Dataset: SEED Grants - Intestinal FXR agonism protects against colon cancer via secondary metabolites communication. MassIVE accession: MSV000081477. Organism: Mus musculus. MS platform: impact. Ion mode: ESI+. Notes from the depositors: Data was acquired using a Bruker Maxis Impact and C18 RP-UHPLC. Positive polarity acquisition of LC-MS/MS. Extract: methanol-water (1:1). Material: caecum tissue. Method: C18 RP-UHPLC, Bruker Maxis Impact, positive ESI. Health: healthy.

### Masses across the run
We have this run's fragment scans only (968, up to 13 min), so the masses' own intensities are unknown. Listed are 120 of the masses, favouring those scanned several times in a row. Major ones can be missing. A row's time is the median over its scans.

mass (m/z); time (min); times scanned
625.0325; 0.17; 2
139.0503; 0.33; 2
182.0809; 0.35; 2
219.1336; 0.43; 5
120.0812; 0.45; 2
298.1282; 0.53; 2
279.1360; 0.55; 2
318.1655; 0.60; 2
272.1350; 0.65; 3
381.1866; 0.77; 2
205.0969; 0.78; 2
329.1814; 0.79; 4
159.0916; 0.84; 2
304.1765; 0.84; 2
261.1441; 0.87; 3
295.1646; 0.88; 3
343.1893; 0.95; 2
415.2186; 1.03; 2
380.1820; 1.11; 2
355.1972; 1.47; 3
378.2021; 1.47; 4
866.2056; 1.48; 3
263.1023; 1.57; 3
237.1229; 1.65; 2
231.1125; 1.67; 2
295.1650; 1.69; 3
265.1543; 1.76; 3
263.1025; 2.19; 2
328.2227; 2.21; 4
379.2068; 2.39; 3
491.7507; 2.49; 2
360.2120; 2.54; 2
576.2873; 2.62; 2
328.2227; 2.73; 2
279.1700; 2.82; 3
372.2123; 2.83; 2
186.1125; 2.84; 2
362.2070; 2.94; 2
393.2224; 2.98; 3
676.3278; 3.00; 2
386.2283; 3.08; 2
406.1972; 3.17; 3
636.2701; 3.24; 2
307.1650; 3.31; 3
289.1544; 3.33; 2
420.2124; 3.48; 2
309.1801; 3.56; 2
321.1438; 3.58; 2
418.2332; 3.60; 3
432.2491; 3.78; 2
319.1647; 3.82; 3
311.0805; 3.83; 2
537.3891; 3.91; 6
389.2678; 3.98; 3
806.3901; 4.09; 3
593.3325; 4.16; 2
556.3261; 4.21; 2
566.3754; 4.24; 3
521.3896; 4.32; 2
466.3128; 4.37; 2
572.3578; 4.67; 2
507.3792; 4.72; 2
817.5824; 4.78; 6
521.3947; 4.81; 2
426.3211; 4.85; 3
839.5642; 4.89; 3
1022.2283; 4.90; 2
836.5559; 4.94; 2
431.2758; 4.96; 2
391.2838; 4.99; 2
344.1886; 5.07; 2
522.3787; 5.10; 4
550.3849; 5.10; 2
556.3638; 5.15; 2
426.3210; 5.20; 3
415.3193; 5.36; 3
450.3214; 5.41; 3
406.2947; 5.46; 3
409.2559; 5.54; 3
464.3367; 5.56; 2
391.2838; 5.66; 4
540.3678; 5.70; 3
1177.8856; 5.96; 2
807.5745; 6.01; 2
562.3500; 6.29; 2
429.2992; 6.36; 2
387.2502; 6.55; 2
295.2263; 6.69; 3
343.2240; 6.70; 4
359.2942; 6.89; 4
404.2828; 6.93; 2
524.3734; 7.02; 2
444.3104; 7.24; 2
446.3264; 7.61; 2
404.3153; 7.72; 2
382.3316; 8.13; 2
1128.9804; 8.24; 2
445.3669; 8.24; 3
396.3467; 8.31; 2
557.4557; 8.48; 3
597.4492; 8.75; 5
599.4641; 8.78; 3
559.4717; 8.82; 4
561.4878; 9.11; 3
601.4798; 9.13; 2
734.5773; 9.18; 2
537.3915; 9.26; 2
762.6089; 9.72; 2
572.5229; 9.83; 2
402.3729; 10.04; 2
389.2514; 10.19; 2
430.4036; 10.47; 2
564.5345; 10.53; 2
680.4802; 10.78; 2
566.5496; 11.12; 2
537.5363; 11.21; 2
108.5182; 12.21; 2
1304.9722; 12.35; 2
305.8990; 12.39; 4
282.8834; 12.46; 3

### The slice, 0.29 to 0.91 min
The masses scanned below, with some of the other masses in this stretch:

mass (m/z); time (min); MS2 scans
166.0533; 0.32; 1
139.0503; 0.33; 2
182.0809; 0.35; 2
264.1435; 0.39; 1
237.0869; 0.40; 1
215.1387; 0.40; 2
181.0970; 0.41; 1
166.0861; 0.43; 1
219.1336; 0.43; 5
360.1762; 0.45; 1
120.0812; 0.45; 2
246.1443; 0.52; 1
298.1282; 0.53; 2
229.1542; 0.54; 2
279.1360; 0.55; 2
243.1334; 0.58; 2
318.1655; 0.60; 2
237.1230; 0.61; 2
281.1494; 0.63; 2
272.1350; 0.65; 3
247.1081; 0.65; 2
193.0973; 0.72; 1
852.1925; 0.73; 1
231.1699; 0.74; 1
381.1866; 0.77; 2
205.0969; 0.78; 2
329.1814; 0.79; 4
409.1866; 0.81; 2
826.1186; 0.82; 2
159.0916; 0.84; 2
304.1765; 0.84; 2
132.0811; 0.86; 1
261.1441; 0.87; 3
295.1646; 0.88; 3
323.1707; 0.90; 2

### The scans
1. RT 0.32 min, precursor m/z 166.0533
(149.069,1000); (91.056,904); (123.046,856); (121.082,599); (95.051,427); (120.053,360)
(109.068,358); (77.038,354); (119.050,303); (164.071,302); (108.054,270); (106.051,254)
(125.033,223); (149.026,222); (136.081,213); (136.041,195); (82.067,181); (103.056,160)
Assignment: Precursor loses NH3 to 149.026.

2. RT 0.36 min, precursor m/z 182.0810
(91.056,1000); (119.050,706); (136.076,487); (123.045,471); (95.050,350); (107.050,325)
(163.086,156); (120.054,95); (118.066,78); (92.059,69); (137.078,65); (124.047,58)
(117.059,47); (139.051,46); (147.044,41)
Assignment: Ion formula C9H12NO3+; adduct and structure open. A better scan would help confirm this. Estimated probability 0.98.
Peak assignments:
- 147.044: C9H7O2+ loss of H2O + NH3
- 136.076: C8H10NO+ loss of CH2O2
- 123.045: C7H7O2+ loss of C2H5NO
- 119.050: C8H7O+ loss of CH5NO2
- 118.066: C8H8N+ loss of CH2O2 + H2O
- 107.050: C7H7O+ loss of C2H5NO2

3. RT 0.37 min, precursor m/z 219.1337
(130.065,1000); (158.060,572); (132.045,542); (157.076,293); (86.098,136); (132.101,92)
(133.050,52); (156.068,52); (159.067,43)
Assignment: [M+H]+ of C9H18N2O4; a weak lead is Serylleucine, CC(C)CC(NC(=O)C(N)CO)C(=O)O or something close to it. Much of the strong signal is not assigned to this ion.

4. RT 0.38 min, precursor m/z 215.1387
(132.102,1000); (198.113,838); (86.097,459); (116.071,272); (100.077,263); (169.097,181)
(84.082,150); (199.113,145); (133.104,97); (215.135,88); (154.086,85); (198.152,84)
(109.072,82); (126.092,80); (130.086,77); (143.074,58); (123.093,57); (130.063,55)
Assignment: Ion C10H19N2O3+, likely [M+H]+ of C10H18N2O3; structure open. Estimated probability 0.77. Class: Carboxylic acids and derivatives.
Peak assignments:
- 198.113: C10H16NO3+ loss of NH3
- 169.097: C8H13N2O2+ loss of C2H6O
- 154.086: C8H12NO2+ loss of C2H7NO
- 132.102: C6H14NO2+ loss of C4H5NO
- 130.086: C6H12NO2+ loss of C4H7NO
- 126.092: C7H12NO+ loss of C3H7NO2
- 116.071: C5H10NO2+ loss of C5H9NO
- 86.097: C5H12N+ loss of C5H7NO3
- 84.082: C5H10N+ loss of C5H9NO3

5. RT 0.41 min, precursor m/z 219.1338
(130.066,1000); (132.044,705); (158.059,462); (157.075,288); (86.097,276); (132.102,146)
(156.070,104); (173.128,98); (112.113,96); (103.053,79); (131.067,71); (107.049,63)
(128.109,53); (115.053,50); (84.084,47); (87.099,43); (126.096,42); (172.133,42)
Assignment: [M+H]+ of C9H18N2O4; a weak lead is Serylleucine, CC(C)CC(NC(=O)C(N)CO)C(=O)O or something close to it.

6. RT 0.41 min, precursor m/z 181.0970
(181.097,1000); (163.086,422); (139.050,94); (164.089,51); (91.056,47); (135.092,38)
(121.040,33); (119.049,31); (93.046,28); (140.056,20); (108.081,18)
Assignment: Ion formula C9H13N2O2+; adduct and structure open. Estimated probability 1.00.
Peak assignments:
- 181.097: C9H13N2O2+ (precursor)
- 163.086: C9H11N2O+ loss of H2O
- 139.050: C6H7N2O2+ loss of C3H6
- 135.092: C8H11N2+ loss of CH2O2
- 121.040: C6H5N2O+ loss of C3H8O
- 119.049: C8H7O+ loss of CH6N2O
- 108.081: C7H10N+ loss of C2H3NO2

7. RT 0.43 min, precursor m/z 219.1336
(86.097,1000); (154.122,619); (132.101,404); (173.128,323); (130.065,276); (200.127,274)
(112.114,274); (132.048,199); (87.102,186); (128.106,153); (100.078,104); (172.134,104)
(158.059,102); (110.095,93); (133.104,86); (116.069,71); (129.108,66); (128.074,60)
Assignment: Ion C9H19N2O4+, likely [M+H]+ of C9H18N2O4; structure open. Estimated probability 0.84. Class: Carboxylic acids and derivatives.
Peak assignments:
- 173.128: C8H17N2O2+ loss of CH2O2
- 132.101: C6H14NO2+ loss of C3H5NO2
- 130.065: C9H8N+
- 128.106: C7H14NO+ loss of C2H5NO3
- 86.097: C5H12N+ loss of C4H7NO4

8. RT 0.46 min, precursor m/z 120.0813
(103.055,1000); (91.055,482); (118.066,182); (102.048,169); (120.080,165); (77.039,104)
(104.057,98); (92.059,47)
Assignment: Precursor loses NH3 to 103.055. By mass alone: 103.055 C8H7+, 77.039 C6H5+.

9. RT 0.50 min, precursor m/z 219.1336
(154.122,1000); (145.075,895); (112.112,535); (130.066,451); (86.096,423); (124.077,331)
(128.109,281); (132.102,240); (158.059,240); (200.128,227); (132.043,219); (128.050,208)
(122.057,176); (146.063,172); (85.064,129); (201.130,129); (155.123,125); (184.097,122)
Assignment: Ion C9H19N2O4+, likely [M+H]+ of C9H18N2O4; structure open.

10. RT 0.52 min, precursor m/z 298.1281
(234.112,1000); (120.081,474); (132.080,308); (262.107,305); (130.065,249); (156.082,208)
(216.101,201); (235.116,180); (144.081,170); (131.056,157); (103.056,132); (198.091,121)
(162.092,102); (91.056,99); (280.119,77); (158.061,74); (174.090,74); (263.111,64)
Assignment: Ion C14H20NO6+, likely [M+H]+ of C14H19NO6; structure open. Estimated probability 0.99. Class: Carboxylic acids and derivatives.
Possible structures for C14H19NO6 [M+H]+ (probability):
- O=C(O)C(Cc1ccccc1)NCC1(O)OCC(O)C1O: 0.28
- O=CC(NC(Cc1ccccc1)C(=O)O)C(O)C(O)CO (in silico): 0.05
- O=C(O)C(Cc1ccccc1)N=CC(O)C(O)C(O)CO (in silico): 0.03
- not listed: 0.64
Peak assignments:
- 280.119: C14H18NO5+ loss of H2O
- 262.107: C14H16NO4+ loss of 2 H2O
- 234.112: C13H16NO3+ loss of CH2O2 + H2O
- 216.101: C13H14NO2+
- 198.091: C13H12NO+
- 174.090: C11H12NO+ loss of C3H8O5
- 162.092: C10H12NO+ loss of C4H8O5
- 158.061: C10H8NO+
- 144.081: C10H10N+ loss of C4H10O6
- 132.080: C9H10N+ loss of C5H10O6
- 130.065: C9H8N+ loss of C5H12O6
- 120.081: C8H10N+ loss of C6H10O6

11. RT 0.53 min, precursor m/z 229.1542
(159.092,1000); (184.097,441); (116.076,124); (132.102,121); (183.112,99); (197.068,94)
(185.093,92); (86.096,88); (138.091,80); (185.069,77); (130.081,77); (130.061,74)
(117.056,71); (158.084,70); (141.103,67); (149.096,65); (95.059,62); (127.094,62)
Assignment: Ion C11H21N2O3+, likely [M+H]+ of C11H20N2O3; structure open. A better scan would help confirm this. Estimated probability 0.72.
Peak assignments:
- 184.097: C9H14NO3+ loss of C2H7N
- 183.112: C9H15N2O2+ loss of C2H6O
- 159.092: C10H11N2+
- 149.096: C10H13O+
- 141.103: C7H13N2O+ loss of C4H8O2
- 138.091: C8H12NO+ loss of C3H9NO2
- 132.102: C6H14NO2+ loss of C5H7NO
- 86.096: C5H12N+ loss of C6H9NO3

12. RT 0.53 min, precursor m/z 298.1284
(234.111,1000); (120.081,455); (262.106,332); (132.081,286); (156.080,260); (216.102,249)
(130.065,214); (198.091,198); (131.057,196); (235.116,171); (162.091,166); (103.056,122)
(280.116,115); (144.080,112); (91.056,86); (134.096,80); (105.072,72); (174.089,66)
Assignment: Ion C14H20NO6+, likely [M+H]+ of C14H19NO6; structure open. Estimated probability 0.99. Class: Carboxylic acids and derivatives.
Possible structures for C14H19NO6 [M+H]+ (probability):
- O=C(O)C(Cc1ccccc1)NCC1(O)OCC(O)C1O: 0.28
- O=CC(NC(Cc1ccccc1)C(=O)O)C(O)C(O)CO (in silico): 0.05
- O=C(O)C(Cc1ccccc1)N=CC(O)C(O)C(O)CO (in silico): 0.03
- not listed: 0.64
Peak assignments:
- 262.106: C14H16NO4+ loss of 2 H2O
- 234.111: C13H16NO3+ loss of CH2O2 + H2O
- 216.102: C13H14NO2+
- 198.091: C13H12NO+
- 162.091: C10H12NO+ loss of C4H8O5
- 156.080: C11H10N+
- 144.080: C10H10N+ loss of C4H10O6
- 134.096: C9H12N+ loss of C5H8O6
- 132.081: C9H10N+ loss of C5H10O6
- 130.065: C9H8N+ loss of C5H12O6
- 120.081: C8H10N+ loss of C6H10O6

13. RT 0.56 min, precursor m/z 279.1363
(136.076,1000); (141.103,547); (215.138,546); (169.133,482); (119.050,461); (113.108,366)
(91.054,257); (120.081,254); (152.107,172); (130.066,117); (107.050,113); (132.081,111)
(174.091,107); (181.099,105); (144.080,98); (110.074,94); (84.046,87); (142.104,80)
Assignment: By mass alone: 169.133 C9H17N2O+, 144.080 C10H10N+, 132.081 C9H10N+, 120.081 C8H10N+, 113.108 C6H13N2+, 91.054 C7H7+. Often a marker: 120.081 (phenylalanine immonium), 91.054 (benzyl or tropylium); isomers are possible.

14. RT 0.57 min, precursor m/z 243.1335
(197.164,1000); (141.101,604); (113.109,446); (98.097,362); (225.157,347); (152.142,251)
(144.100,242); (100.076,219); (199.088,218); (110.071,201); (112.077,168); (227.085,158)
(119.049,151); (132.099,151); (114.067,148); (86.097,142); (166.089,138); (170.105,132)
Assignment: Best ion formula, uncertain: C11H19N2O4+. Another ion of the same compound would help confirm this.

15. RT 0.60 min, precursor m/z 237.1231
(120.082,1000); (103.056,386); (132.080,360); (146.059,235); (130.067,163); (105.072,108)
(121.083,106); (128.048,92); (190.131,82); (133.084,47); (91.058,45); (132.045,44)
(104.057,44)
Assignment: Ion C12H17N2O3+, likely [M+H]+ of C12H16N2O3; structure open.

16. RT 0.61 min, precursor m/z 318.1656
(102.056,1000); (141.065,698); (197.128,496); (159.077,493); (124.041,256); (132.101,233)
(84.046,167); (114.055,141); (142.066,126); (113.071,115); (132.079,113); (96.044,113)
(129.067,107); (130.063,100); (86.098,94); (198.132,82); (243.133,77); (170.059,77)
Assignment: Ion C13H24N3O6+, likely [M+H]+ of C13H23N3O6; structure open. Estimated probability 0.95.
Possible structures for C13H23N3O6 [M+H]+ (probability):
- Gly-Glu-Leu, CC(C)CC(NC(=O)C(CCC(=O)O)NC(=O)CN)C(=O)O: 0.11
- Gly-Glu-Ile, CCC(C)C(NC(=O)C(CCC(=O)O)NC(=O)CN)C(=O)O: 0.08
- not listed: 0.81
Peak assignments:
- 243.133: C11H19N2O4+ loss of C2H5NO2
- 197.128: C10H17N2O2+ loss of C3H7NO4
- 159.077: C6H11N2O3+ loss of C7H13NO3
- 141.065: C6H9N2O2+ loss of C7H15NO4
- 132.101: C6H14NO2+ loss of C7H10N2O4
- 129.067: C5H9N2O2+ loss of C8H15NO4
- 114.055: C5H8NO2+
- 113.071: C5H9N2O+
- 102.056: C4H8NO2+
- 96.044: C5H6NO+

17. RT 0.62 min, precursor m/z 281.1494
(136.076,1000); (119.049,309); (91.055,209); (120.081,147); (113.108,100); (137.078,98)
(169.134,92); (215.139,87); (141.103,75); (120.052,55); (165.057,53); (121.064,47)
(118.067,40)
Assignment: [M+H]+ of C14H20N2O4; a weak lead is Tyrosyl-Valine, CC(C)C(NC(=O)C(N)Cc1ccc(O)cc1)C(=O)O or something close to it. Estimated probability 0.51. Class: Carboxylic acids and derivatives.
Peak assignments:
- 215.139: C10H19N2O3+ loss of C4H2O
- 169.134: C9H17N2O+ loss of C5H4O3
- 141.103: C7H13N2O+ loss of C7H8O3
- 136.076: C8H10NO+ loss of C6H11NO3
- 120.081: C8H10N+ loss of C6H11NO4
- 119.049: C8H7O+ loss of C6H14N2O3
- 113.108: C6H13N2+ loss of C8H8O4
- 91.055: C7H7+ loss of C7H14N2O4

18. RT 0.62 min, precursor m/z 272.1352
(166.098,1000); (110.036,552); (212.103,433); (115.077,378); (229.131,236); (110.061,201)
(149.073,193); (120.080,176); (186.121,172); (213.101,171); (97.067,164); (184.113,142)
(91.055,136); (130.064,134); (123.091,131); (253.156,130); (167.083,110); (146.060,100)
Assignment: Precursor loses HNCO to 229.131. By mass alone: 123.091 C7H11N2+.

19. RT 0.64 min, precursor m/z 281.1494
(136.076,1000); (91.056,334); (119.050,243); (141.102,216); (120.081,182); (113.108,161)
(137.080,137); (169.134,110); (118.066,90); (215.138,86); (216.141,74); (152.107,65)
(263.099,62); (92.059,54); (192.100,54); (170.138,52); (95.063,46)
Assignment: Ion C14H21N2O4+, likely [M+H]+ of C14H20N2O4; structure open. Estimated probability 0.92. Class: Carboxylic acids and derivatives.
Possible structures for C14H20N2O4 [M+H]+ (probability):
- Tyrosyl-Valine, CC(C)C(NC(=O)C(N)Cc1ccc(O)cc1)C(=O)O: 0.07
- CCCC(NC(=O)C(N)Cc1ccc(O)cc1)C(=O)O (in silico): 0.04
- CCCC(N)C(=O)NC(Cc1ccc(O)cc1)C(=O)O: 0.03
- not listed: 0.86
Peak assignments:
- 215.138: C10H19N2O3+ loss of C4H2O
- 169.134: C9H17N2O+ loss of C5H4O3
- 152.107: C9H14NO+ loss of C5H7NO3
- 141.102: C7H13N2O+ loss of C7H8O3
- 136.076: C8H10NO+ loss of C6H11NO3
- 120.081: C8H10N+ loss of C6H11NO4
- 119.050: C8H7O+ loss of C6H14N2O3
- 113.108: C6H13N2+ loss of C8H8O4

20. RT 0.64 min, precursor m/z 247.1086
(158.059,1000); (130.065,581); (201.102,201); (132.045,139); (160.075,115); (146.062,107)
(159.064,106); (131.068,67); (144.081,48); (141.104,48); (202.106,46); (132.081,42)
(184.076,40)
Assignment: Ion C13H15N2O3+, likely [M+H]+ of C13H14N2O3; structure open. Estimated probability 0.91. Class: Carboxylic acids and derivatives.
Possible structures for C13H14N2O3 [M+H]+ (probability):
- CC1NC(C(=O)O)CC12C(=O)Nc1ccccc12 (in silico): 0.10
- CC1NC(C)C2(OC1=O)C(=O)Nc1ccccc12 (in silico): 0.03
- not listed: 0.87
Peak assignments:
- 201.102: C12H13N2O+ loss of CH2O2
- 184.076: C12H10NO+ loss of CH5NO2
- 160.075: C10H10NO+ loss of C3H5NO2
- 158.059: C10H8NO+ loss of C3H7NO2
- 144.081: C10H10N+ loss of C3H5NO3
- 132.081: C9H10N+ loss of C4H5NO3
- 132.045: C8H6NO+ loss of C5H9NO2
- 130.065: C9H8N+ loss of C4H7NO3

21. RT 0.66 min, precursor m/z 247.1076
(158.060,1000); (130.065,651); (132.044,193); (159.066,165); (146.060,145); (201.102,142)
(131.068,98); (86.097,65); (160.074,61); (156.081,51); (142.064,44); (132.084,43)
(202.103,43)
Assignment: Ion C13H15N2O3+, likely [M+H]+ of C13H14N2O3; structure open. Estimated probability 0.75.
Possible structures for C13H14N2O3 [M+H]+ (probability):
- CC1NC(C(=O)O)CC12C(=O)Nc1ccccc12 (in silico): 0.15
- CC1NC(C)C2(OC1=O)C(=O)Nc1ccccc12 (in silico): 0.03
- not listed: 0.82
Peak assignments:
- 201.102: C12H13N2O+ loss of CH2O2
- 158.060: C10H8NO+ loss of C3H7NO2
- 156.081: C11H10N+ loss of C2H5NO3
- 146.060: C9H8NO+ loss of C4H7NO2
- 132.044: C8H6NO+ loss of C5H9NO2
- 130.065: C9H8N+ loss of C4H7NO3

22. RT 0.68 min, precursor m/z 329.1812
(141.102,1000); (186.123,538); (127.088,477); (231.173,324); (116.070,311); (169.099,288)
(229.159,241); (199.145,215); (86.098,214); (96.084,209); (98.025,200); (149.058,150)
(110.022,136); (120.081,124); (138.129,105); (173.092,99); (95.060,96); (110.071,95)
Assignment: Best ion formula, uncertain: C14H25N4O5+. This spectrum alone may not be enough to confirm it. Estimated probability 0.70.
Possible structures for C14H24N4O5 [M+H]+ (probability):
- CC(C)C(NC(=O)CN)C(=O)NCC(=O)N1CCCC1C(=O)O (in silico): 0.11
- not listed: 0.89
Peak assignments:
- 199.145: C10H19N2O2+ loss of C4H6N2O3
- 186.123: C8H16N3O2+ loss of C6H9NO3
- 173.092: C7H13N2O3+ loss of C7H12N2O2
- 149.058: C7H7N3O+•
- 141.102: C7H13N2O+ loss of C7H12N2O4
- 120.081: C8H10N+
- 116.070: C5H10NO2+
- 110.071: C5H8N3+
- 95.060: C5H7N2+

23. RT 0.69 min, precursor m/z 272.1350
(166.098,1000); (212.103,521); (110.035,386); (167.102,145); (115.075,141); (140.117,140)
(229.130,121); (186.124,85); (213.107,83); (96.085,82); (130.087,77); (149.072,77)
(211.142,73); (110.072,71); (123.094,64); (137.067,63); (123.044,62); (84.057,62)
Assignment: Best ion formula, uncertain: C10H18N5O4+. Estimated probability 0.69.
Peak assignments:
- 229.130: C9H17N4O3+ loss of HNCO
- 212.103: C9H14N3O3+ loss of CH4N2O
- 186.124: C8H16N3O2+ loss of C2H2N2O2
- 166.098: C8H12N3O+ loss of C2H6N2O3
- 140.117: C7H14N3+ loss of C3H4N2O4
- 130.087: C6H12NO2+ loss of C4H6N4O2
- 123.044: C7H7O2+ loss of C3H11N5O2
- 115.075: C6H11O2+ loss of C4H7N5O2
- 110.072: C5H8N3+ loss of C5H10N2O4
- 110.035: C4H4N3O+ loss of C6H14N2O3

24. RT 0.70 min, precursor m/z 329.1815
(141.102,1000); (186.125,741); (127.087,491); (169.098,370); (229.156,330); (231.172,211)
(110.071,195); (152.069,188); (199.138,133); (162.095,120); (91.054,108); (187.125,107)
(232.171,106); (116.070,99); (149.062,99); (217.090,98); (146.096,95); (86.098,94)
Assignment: Best ion formula, uncertain: C14H25N4O5+. Estimated probability 0.54.
Peak assignments:
- 229.156: C11H21N2O3+ loss of C3H4N2O2
- 186.125: C8H16N3O2+ loss of C6H9NO3
- 169.098: C8H13N2O2+ loss of C6H12N2O3
- 152.069: C6H8N4O+•
- 146.096: C10H12N+ loss of C4H13N3O5
- 141.102: C7H13N2O+ loss of C7H12N2O4
- 127.087: C6H11N2O+
- 116.070: C5H10NO2+
- 110.071: C5H8N3+
- 91.054: C7H7+

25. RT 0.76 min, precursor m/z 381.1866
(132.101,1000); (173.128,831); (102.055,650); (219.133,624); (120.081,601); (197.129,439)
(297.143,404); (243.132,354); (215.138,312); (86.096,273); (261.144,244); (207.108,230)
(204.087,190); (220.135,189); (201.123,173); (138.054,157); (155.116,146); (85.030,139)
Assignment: Ion C15H29N2O9+, likely [M+H]+ of C15H28N2O9; structure open. Estimated probability 0.85.
Peak assignments:
- 297.143: C14H21N2O5+
- 261.144: C11H21N2O5+ loss of C4H8O4
- 219.133: C9H19N2O4+ loss of C6H10O5
- 204.087: C8H14NO5+ loss of C7H15NO4
- 201.123: C9H17N2O3+ loss of C6H12O6
- 197.129: C10H17N2O2+ loss of C5H12O7
- 173.128: C8H17N2O2+
- 138.054: C7H8NO2+
- 132.101: C6H14NO2+
- 120.081: C8H10N+
- 102.055: C4H8NO2+
- 86.096: C5H12N+

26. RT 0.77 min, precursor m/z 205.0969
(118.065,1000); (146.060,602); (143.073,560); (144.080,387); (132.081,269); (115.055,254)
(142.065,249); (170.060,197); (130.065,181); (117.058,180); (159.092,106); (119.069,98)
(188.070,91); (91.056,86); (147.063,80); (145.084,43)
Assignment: Putatively Tryptophan (C11H12N2O2, [M+H]+): NC(Cc1c[nH]c2ccccc12)C(=O)O A positional isomer or stereoisomer could give the same spectrum.
Peak assignments:
- 188.070: C11H10NO2+ loss of NH3
- 170.060: C11H8NO+ loss of H2O + NH3
- 159.092: C10H11N2+ tryptophan immonium
- 146.060: C9H8NO+ loss of C2H5NO
- 144.080: C10H10N+ loss of CH3NO2
- 143.073: C10H9N+•
- 142.065: C10H8N+ loss of CH5NO2
- 132.081: C9H10N+ loss of C2H3NO2
- 130.065: C9H8N+ indolylmethyl (quinolinium)
- 118.065: C8H8N+ loss of C3H5NO2
- 115.055: C9H7+ loss of C2H6N2O2

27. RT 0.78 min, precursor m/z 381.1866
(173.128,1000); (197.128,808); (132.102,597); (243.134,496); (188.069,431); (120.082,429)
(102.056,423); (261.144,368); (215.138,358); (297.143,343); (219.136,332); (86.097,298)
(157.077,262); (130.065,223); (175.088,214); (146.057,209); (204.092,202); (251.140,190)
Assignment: Ion C15H29N2O9+, likely [M+H]+ of C15H28N2O9; structure open. A better scan would help confirm this. Estimated probability 0.84.
Peak assignments:
- 297.143: C14H21N2O5+
- 261.144: C11H21N2O5+ loss of C4H8O4
- 251.140: C13H19N2O3+
- 243.134: C11H19N2O4+ loss of C4H10O5
- 197.128: C10H17N2O2+ loss of C5H12O7
- 173.128: C8H17N2O2+
- 157.077: C10H9N2+
- 132.102: C6H14NO2+
- 130.065: C9H8N+
- 102.056: C4H8NO2+
- 86.097: C5H12N+

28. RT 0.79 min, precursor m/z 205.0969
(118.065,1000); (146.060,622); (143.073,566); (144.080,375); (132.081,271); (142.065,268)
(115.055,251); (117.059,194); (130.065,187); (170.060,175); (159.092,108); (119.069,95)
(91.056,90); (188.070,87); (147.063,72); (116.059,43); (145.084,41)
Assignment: C11H12N2O2, seen as [M+H]+. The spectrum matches Tryptophan, NC(Cc1c[nH]c2ccccc12)C(=O)O (MSI level 2).
Peak assignments:
- 188.070: C11H10NO2+ loss of NH3
- 170.060: C11H8NO+ loss of H2O + NH3
- 159.092: C10H11N2+ tryptophan immonium
- 146.060: C9H8NO+ loss of C2H5NO
- 144.080: C10H10N+ loss of CH3NO2
- 143.073: C10H9N+•
- 142.065: C10H8N+ loss of CH5NO2
- 132.081: C9H10N+ loss of C2H3NO2
- 130.065: C9H8N+ indolylmethyl (quinolinium)
- 118.065: C8H8N+ loss of C3H5NO2
- 115.055: C9H7+ loss of C2H6N2O2

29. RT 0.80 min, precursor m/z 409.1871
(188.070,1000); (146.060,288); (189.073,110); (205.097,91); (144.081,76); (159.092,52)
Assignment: Ion formula C22H25N4O4+; adduct and structure open. Estimated probability 0.99. Class: Indoles and derivatives.
Peak assignments:
- 205.097: C11H13N2O2+
- 188.070: C11H10NO2+
- 159.092: C10H11N2+
- 146.060: C9H8NO+
- 144.081: C10H10N+

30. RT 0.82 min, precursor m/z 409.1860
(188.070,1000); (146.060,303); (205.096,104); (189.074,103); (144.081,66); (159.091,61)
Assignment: Ion formula C22H25N4O4+; adduct and structure open. Estimated probability 0.99. Class: Indoles and derivatives.
Peak assignments:
- 205.096: C11H13N2O2+
- 188.070: C11H10NO2+
- 159.091: C10H11N2+
- 146.060: C9H8NO+
- 144.081: C10H10N+

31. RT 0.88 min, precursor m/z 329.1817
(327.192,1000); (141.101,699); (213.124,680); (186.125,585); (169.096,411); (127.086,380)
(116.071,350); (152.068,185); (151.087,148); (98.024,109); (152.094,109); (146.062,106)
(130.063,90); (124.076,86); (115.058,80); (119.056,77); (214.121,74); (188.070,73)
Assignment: By mass alone: 151.087 C8H11N2O+, 127.086 C6H11N2O+, 124.076 C7H10NO+, 116.071 C5H10NO2+, 98.024 C4H4NO2+.

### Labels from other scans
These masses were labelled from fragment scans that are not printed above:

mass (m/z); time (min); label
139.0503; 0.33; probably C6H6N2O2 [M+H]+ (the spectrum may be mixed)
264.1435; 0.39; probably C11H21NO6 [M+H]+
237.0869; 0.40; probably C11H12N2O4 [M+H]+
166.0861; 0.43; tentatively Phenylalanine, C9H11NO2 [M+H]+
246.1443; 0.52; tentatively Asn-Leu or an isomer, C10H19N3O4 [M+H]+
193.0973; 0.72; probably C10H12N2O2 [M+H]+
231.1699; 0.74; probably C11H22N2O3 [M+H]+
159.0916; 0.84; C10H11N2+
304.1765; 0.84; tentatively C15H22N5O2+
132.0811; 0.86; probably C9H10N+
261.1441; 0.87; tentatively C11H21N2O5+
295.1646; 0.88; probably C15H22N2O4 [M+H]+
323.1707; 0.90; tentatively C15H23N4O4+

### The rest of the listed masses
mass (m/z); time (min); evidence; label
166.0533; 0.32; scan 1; unassigned
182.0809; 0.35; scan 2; probably C9H12NO3+
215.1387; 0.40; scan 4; probably C10H18N2O3 [M+H]+
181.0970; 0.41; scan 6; C9H13N2O2+
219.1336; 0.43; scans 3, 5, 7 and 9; tentatively Serylleucine or an isomer, C9H18N2O4 [M+H]+ (the spectrum may be mixed)
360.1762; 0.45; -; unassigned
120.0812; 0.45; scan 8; unassigned
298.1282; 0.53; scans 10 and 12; probably C14H19NO6 [M+H]+
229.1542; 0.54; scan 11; probably C11H20N2O3 [M+H]+
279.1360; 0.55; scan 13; unassigned
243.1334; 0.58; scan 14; tentatively C11H19N2O4+
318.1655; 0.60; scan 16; probably C13H23N3O6 [M+H]+
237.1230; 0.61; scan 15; probably C12H16N2O3 [M+H]+
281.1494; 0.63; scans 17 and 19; tentatively Tyrosyl-Valine or an isomer, C14H20N2O4 [M+H]+
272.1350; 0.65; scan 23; tentatively C10H18N5O4+
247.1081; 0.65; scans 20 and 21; probably C13H14N2O3 [M+H]+
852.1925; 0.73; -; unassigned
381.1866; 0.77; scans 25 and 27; probably C15H28N2O9 [M+H]+
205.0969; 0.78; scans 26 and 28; putatively Tryptophan, C11H12N2O2 [M+H]+
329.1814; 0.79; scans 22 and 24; tentatively C14H25N4O5+
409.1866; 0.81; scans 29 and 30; C22H25N4O4+
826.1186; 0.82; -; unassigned